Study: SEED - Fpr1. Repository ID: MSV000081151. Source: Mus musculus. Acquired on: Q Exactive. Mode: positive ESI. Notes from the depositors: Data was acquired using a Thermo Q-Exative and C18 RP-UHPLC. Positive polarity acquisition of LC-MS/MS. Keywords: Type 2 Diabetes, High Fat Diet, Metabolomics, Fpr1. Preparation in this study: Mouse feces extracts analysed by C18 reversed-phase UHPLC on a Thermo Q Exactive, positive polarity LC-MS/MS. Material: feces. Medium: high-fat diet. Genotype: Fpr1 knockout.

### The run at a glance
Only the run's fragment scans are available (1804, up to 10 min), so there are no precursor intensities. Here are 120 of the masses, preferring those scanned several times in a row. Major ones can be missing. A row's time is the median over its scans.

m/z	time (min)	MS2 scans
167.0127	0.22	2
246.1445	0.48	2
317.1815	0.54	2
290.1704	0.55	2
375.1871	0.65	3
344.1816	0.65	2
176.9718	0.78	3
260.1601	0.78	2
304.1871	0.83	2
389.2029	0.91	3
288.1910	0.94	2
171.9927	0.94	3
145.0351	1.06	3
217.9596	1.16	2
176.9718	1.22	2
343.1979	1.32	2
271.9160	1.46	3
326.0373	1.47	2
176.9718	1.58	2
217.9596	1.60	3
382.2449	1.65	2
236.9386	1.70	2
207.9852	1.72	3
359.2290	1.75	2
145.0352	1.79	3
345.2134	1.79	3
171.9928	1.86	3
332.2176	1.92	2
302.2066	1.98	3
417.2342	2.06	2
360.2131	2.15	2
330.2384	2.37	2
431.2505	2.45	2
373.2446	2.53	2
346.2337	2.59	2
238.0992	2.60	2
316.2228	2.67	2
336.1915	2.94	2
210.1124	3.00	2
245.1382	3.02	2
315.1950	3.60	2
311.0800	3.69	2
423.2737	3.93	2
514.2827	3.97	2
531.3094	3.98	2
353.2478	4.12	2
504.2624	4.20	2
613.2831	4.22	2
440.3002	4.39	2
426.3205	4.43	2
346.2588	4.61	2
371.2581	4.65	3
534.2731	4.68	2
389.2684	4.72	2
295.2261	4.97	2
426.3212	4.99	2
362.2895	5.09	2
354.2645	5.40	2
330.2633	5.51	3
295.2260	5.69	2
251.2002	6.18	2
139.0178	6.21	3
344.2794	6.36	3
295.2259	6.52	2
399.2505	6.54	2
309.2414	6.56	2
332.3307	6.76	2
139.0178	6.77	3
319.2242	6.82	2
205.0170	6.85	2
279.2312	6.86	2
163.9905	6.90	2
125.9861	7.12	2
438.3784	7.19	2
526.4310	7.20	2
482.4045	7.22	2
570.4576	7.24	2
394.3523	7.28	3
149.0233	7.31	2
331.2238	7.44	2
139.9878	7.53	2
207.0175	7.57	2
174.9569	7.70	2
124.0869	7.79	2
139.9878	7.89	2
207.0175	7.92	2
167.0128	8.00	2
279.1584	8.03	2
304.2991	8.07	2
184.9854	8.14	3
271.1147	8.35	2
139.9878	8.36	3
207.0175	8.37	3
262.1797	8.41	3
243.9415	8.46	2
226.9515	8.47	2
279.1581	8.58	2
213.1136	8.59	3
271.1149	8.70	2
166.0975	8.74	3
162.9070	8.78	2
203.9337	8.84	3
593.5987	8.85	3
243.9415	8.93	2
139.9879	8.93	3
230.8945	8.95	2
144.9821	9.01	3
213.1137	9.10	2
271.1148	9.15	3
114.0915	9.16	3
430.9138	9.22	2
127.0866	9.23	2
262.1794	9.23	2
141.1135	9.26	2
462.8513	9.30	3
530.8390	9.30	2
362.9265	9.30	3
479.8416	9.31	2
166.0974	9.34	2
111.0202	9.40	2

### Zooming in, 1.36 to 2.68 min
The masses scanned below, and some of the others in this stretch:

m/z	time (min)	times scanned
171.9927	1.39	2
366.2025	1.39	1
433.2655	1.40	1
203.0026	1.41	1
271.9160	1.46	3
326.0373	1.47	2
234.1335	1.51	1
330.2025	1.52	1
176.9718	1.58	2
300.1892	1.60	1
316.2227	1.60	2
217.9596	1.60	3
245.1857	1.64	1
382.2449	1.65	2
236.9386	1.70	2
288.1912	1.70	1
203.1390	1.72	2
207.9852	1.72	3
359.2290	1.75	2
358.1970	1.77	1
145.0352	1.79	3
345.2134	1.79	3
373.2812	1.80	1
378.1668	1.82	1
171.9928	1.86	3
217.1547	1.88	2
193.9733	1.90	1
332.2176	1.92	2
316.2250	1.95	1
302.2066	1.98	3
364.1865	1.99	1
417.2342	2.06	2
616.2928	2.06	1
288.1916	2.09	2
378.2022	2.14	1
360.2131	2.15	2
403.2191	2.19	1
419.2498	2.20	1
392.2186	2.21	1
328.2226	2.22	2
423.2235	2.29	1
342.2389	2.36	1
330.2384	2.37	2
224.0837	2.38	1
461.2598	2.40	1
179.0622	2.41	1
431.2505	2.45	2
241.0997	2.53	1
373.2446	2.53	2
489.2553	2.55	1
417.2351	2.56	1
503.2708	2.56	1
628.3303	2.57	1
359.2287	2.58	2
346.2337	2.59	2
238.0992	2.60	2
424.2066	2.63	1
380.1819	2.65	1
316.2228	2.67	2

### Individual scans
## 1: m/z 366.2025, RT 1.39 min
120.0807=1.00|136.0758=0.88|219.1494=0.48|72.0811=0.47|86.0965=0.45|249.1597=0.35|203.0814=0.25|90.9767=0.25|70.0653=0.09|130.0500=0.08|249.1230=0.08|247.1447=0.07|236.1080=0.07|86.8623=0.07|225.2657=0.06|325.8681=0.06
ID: Likely formula C18H27N3O5 ([M+H]+, ion C18H28N3O5+). Likely class: Polypeptides.

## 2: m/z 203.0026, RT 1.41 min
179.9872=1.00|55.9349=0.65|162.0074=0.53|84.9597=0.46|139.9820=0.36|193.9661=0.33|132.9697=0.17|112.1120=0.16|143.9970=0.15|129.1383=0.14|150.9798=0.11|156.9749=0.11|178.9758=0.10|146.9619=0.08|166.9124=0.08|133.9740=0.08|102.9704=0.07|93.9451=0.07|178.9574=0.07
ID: Likely inorganic or metal-containing ion.

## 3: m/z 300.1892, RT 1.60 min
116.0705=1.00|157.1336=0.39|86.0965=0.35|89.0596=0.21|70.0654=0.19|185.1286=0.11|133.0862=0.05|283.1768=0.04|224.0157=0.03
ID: By mass alone: 157.1336 C8H17N2O+, 116.0705 C5H10NO2+, 89.0596 C4H9O2+, 86.0965 C5H12N+, 70.0654 C4H8N+. Commonly read as 89.0596 (polyethylene glycol unit), 86.0965 (leucine or isoleucine immonium), 70.0654 (proline immonium), though other structures fit. No confident formula. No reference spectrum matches.

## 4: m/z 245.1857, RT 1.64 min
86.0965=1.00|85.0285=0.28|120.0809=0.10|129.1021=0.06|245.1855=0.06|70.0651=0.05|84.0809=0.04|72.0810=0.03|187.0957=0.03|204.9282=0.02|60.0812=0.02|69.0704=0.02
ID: [M+H]+ of C12H24N2O3; a weak lead is Leucylleucine, CC(C)CC(N)C(=O)NC(CC(C)C)C(=O)O or something close to it. Likely class: Carboxylic acids and derivatives.

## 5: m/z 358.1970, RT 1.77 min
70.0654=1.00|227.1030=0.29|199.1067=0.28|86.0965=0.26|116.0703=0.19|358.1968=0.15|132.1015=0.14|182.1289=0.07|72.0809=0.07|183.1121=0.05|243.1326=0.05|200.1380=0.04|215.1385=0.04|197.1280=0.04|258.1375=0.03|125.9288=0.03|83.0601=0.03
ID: Likely formula C16H27N3O6 ([M+H]+, ion C16H28N3O6+).
Structure candidates for C16H27N3O6 [M+H]+, most likely first:
  9% Glu-Leu-Pro, CC(C)CC(NC(=O)C(N)CCC(=O)O)C(=O)N1CCCC1C(=O)O
  5% Ile-Glu-Pro, CCC(C)C(N)C(=O)NC(CCC(=O)O)C(=O)N1CCCC1C(=O)O
  4% Leu-Glu-Pro, CC(C)CC(N)C(=O)NC(CCC(=O)O)C(=O)N1CCCC1C(=O)O
  3% Glu-Ile-Pro, CCC(C)C(NC(=O)C(N)CCC(=O)O)C(=O)N1CCCC1C(=O)O
  79% other

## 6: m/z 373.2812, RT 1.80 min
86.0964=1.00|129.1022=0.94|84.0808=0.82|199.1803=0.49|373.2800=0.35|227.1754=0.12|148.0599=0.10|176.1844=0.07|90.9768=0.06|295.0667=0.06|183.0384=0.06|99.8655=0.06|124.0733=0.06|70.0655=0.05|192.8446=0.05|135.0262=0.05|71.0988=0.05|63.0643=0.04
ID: Likely formula C18H36N4O4 ([M+H]+, ion C18H37N4O4+).
Structure candidates for C18H36N4O4 [M+H]+, most likely first:
  8% Lys-Leu-Leu, CC(C)CC(NC(=O)C(CC(C)C)NC(=O)C(N)CCCCN)C(=O)O
  4% Lys-Leu-Ile, CCC(C)C(NC(=O)C(CC(C)C)NC(=O)C(N)CCCCN)C(=O)O
  4% Lys-Ile-Leu, CCC(C)C(NC(=O)C(N)CCCCN)C(=O)NC(CC(C)C)C(=O)O
  4% Lys-Ile-Ile, CCC(C)C(NC(=O)C(NC(=O)C(N)CCCCN)C(C)CC)C(=O)O
  80% other

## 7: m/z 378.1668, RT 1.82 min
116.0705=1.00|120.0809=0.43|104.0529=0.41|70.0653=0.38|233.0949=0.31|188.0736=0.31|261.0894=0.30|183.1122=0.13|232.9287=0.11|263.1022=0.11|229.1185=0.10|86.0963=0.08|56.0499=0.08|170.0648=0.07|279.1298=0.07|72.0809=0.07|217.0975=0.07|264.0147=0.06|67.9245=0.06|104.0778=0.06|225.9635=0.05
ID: Likely formula C18H23N3O6 ([M+H]+, ion C18H24N3O6+). A better scan would help confirm this.
Structure candidates for C18H23N3O6 [M+H]+, most likely first:
  25% Asp-Phe-Pro, NC(CC(=O)O)C(=O)NC(Cc1ccccc1)C(=O)N1CCCC1C(=O)O
  9% Phe-Asp-Pro, NC(Cc1ccccc1)C(=O)NC(CC(=O)O)C(=O)N1CCCC1C(=O)O
  66% other

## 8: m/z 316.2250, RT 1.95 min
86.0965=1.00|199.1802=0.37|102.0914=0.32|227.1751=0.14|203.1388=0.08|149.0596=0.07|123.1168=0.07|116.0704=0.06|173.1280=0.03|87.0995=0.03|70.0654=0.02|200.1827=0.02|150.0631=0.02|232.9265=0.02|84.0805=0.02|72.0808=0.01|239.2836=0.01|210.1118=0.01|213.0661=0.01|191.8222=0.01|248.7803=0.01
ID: By mass alone: 123.1168 C9H15+, 116.0704 C5H10NO2+, 102.0914 C5H12NO+, 86.0965 C5H12N+. Commonly read as 86.0965 (leucine or isoleucine immonium), though other structures fit. No confident formula. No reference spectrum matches.

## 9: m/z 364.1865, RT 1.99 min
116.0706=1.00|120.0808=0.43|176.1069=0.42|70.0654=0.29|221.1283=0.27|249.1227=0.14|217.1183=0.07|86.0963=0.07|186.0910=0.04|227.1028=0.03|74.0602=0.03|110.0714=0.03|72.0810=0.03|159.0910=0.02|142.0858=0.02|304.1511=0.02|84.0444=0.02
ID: [M+H]+ of C18H25N3O5; probably Phe-Thr-Pro, CC(O)C(NC(=O)C(N)Cc1ccccc1)C(=O)N1CCCC1C(=O)O or a near isomer.

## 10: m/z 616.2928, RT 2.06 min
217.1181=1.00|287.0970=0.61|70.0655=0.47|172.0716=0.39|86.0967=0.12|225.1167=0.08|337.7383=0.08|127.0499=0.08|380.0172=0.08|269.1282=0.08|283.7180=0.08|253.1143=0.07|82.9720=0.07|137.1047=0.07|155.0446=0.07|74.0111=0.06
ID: By mass alone: 172.0716 C6H10N3O3+, 155.0446 C6H7N2O3+, 127.0499 C5H7N2O2+, 86.0967 C5H12N+, 70.0655 C4H8N+. Commonly read as 70.0655 (proline immonium), though other structures fit. No confident formula. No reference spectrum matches.

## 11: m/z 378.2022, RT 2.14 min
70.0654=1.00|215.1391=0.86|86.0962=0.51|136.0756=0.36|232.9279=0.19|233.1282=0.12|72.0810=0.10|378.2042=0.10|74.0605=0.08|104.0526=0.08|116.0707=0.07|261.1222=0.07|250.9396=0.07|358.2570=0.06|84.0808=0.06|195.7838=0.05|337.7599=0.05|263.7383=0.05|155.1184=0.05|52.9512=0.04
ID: [M+H]+ of C19H27N3O5; a weak lead is Tyr-Pro-Val, CC(C)C(NC(=O)C1CCCN1C(=O)C(N)Cc1ccc(O)cc1)C(=O)O or something close to it.

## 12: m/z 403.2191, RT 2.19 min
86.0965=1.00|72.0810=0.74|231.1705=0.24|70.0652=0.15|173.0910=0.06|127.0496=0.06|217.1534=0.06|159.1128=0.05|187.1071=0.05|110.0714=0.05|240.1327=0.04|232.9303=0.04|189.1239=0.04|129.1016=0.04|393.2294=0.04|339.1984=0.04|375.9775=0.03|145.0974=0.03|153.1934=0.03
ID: Ion formula probably C17H31N4O7+.

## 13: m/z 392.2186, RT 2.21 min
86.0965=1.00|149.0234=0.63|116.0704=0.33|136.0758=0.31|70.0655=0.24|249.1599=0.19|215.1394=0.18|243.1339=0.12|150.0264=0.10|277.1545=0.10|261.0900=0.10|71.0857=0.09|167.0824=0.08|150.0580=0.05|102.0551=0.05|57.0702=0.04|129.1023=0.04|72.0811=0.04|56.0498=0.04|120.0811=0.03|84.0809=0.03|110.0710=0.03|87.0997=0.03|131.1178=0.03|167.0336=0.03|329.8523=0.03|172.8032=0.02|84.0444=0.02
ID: [M+H]+ of C20H29N3O5; a weak lead is Leu-Tyr-Pro, CC(C)CC(N)C(=O)NC(Cc1ccc(O)cc1)C(=O)N1CCCC1C(=O)O or something close to it. Likely class: Carboxylic acids and derivatives.

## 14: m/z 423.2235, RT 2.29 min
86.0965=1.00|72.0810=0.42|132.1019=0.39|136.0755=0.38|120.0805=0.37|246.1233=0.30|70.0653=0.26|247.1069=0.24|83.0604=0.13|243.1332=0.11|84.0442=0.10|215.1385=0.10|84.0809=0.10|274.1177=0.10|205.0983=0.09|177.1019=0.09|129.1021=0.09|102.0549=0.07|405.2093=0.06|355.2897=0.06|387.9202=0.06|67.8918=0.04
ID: [M+H]+ of C20H30N4O6; a weak lead is Gln-Leu-Tyr, CC(C)CC(NC(=O)C(N)CCC(N)=O)C(=O)NC(Cc1ccc(O)cc1)C(=O)O or something close to it.

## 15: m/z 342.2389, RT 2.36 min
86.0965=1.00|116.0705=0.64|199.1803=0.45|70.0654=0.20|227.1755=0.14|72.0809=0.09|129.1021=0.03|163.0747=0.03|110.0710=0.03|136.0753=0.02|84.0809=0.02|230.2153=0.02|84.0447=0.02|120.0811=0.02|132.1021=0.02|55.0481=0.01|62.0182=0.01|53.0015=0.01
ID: [M+H]+ of C17H31N3O4; a weak lead is Ile-Ile-Pro, CCC(C)C(N)C(=O)NC(C(=O)N1CCCC1C(=O)O)C(C)CC or something close to it. Likely class: Carboxylic acids and derivatives.
Structure candidates for C17H31N3O4 [M+H]+, most likely first:
  25% Ile-Ile-Pro, CCC(C)C(N)C(=O)NC(C(=O)N1CCCC1C(=O)O)C(C)CC
  8% Ile-Leu-Pro, CCC(C)C(N)C(=O)NC(CC(C)C)C(=O)N1CCCC1C(=O)O
  5% Leu-Ile-Pro, CCC(C)C(NC(=O)C(N)CC(C)C)C(=O)N1CCCC1C(=O)O
  5% Leu-Leu-Pro, CC(C)CC(N)C(=O)NC(CC(C)C)C(=O)N1CCCC1C(=O)O
  57% other

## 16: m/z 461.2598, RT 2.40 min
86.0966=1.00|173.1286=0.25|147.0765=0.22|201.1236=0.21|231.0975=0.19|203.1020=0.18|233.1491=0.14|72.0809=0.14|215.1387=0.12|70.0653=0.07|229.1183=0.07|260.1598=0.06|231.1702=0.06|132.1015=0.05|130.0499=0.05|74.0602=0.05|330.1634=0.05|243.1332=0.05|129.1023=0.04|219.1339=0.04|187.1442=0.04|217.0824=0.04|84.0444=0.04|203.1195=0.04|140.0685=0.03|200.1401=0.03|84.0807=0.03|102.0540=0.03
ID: Likely formula C20H36N4O8 ([M+H]+, ion C20H37N4O8+).

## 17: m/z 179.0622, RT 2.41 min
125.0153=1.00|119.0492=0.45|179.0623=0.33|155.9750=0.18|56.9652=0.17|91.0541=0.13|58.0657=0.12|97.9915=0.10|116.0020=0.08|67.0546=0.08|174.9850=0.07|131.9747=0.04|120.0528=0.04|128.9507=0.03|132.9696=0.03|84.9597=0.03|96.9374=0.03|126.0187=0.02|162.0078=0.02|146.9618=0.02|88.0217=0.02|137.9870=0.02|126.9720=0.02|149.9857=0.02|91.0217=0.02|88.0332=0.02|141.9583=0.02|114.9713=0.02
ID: Ion formula probably C11H12Cl+. May be an in-source fragment.

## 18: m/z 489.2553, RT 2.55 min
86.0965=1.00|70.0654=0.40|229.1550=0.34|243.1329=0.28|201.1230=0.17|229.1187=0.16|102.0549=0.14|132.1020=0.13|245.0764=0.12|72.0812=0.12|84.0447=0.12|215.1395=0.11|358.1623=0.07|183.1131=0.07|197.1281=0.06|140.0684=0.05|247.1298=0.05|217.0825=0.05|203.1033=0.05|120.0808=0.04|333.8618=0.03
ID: Likely formula C21H36N4O9 ([M+H]+, ion C21H37N4O9+).

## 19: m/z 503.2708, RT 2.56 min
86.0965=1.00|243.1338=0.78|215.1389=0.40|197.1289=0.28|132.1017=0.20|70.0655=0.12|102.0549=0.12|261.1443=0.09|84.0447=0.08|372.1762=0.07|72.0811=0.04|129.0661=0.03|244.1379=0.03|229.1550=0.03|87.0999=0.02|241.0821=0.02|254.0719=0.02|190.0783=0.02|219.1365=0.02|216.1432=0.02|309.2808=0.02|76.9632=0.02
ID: [M+H]+ of C22H38N4O9; a weak lead is CC(C)CC(N)C(=O)NC(CCC(=O)O)C(=O)NC(CCC(=O)O)C(=O)NC(CC(C)C)C(=O)O or something close to it. Likely class: Polypeptides.
Structure candidates for C22H38N4O9 [M+H]+, most likely first:
  34% CC(C)CC(N)C(=O)NC(CCC(=O)O)C(=O)NC(CCC(=O)O)C(=O)NC(CC(C)C)C(=O)O
  66% other

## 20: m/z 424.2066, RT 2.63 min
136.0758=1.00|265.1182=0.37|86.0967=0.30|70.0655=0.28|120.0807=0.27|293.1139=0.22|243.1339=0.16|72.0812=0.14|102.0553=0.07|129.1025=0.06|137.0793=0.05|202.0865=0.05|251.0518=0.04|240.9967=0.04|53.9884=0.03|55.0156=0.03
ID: [M+H]+ of C20H29N3O7; a weak lead is Tyr-Glu-Ile, CCC(C)C(NC(=O)C(CCC(=O)O)NC(=O)C(N)Cc1ccc(O)cc1)C(=O)O or something close to it.
Structure candidates for C20H29N3O7 [M+H]+, most likely first:
  5% Tyr-Glu-Ile, CCC(C)C(NC(=O)C(CCC(=O)O)NC(=O)C(N)Cc1ccc(O)cc1)C(=O)O
  5% Tyr-Glu-Leu, CC(C)CC(NC(=O)C(CCC(=O)O)NC(=O)C(N)Cc1ccc(O)cc1)C(=O)O
  90% other

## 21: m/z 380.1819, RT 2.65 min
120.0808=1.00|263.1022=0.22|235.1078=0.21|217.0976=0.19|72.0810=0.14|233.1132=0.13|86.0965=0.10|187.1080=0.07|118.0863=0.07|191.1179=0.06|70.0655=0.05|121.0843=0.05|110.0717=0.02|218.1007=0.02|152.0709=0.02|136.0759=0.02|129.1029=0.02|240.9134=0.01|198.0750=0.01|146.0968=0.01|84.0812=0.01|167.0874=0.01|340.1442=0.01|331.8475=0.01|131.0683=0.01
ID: [M+H]+ of C18H25N3O6; probably Phe-Asp-Val, CC(C)C(NC(=O)C(CC(=O)O)NC(=O)C(N)Cc1ccccc1)C(=O)O or a near isomer. Likely class: Carboxylic acids and derivatives.

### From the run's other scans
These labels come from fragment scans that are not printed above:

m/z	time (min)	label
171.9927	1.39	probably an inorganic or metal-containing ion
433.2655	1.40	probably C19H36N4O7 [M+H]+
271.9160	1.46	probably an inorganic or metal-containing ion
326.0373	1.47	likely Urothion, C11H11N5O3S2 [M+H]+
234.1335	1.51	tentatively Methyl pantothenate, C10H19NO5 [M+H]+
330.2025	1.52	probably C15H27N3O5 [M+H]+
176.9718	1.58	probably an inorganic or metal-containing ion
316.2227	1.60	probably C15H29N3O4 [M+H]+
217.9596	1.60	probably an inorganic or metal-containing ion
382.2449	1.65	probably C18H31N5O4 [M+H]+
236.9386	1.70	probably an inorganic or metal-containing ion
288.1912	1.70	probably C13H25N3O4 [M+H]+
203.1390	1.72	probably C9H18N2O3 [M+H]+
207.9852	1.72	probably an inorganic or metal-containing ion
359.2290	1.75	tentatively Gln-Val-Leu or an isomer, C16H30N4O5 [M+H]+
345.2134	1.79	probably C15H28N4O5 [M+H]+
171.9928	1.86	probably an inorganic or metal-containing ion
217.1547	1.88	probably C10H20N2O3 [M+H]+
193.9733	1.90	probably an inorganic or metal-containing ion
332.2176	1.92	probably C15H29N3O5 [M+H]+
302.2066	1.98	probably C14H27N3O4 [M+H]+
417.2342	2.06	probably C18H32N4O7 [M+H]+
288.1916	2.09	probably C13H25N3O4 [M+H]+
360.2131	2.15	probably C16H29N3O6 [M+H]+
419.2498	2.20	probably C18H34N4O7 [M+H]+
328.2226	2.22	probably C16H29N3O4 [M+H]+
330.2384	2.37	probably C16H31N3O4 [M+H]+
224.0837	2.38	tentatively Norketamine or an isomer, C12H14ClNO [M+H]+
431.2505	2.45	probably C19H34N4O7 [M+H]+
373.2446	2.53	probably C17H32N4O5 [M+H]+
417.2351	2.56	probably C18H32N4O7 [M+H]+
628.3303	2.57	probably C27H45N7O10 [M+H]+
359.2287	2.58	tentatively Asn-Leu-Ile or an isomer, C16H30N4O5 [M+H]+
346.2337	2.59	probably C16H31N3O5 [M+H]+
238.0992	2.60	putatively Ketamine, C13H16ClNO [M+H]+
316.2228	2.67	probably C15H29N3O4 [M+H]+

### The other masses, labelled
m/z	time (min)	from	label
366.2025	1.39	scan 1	probably C18H27N3O5 [M+H]+
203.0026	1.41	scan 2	probably an inorganic or metal-containing ion
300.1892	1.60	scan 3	unknown
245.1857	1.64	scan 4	tentatively Leucylleucine or an isomer, C12H24N2O3 [M+H]+
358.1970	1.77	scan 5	probably C16H27N3O6 [M+H]+
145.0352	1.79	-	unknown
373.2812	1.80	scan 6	probably C18H36N4O4 [M+H]+
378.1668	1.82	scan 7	probably C18H23N3O6 [M+H]+
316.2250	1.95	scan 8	unknown
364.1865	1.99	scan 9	likely Phe-Thr-Pro or an isomer, C18H25N3O5 [M+H]+
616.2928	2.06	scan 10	unknown
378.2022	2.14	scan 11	tentatively Tyr-Pro-Val or an isomer, C19H27N3O5 [M+H]+
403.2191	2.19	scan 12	tentatively C17H31N4O7+
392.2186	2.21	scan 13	tentatively Leu-Tyr-Pro or an isomer, C20H29N3O5 [M+H]+
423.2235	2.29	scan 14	tentatively Gln-Leu-Tyr or an isomer, C20H30N4O6 [M+H]+
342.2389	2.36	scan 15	tentatively Ile-Ile-Pro or an isomer, C17H31N3O4 [M+H]+
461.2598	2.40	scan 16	probably C20H36N4O8 [M+H]+
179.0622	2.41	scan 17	tentatively C11H12Cl+
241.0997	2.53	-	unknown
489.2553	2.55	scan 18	probably C21H36N4O9 [M+H]+
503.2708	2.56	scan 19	tentatively CC(C)CC(N)C(=O)NC(CCC(=O)O)C(=O)NC(CCC(=O)O)C(=O)NC(CC(C)C)C(=O)O or an isomer, C22H38N4O9 [M+H]+
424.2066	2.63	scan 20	tentatively Tyr-Glu-Ile or an isomer, C20H29N3O7 [M+H]+
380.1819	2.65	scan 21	likely Phe-Asp-Val or an isomer, C18H25N3O6 [M+H]+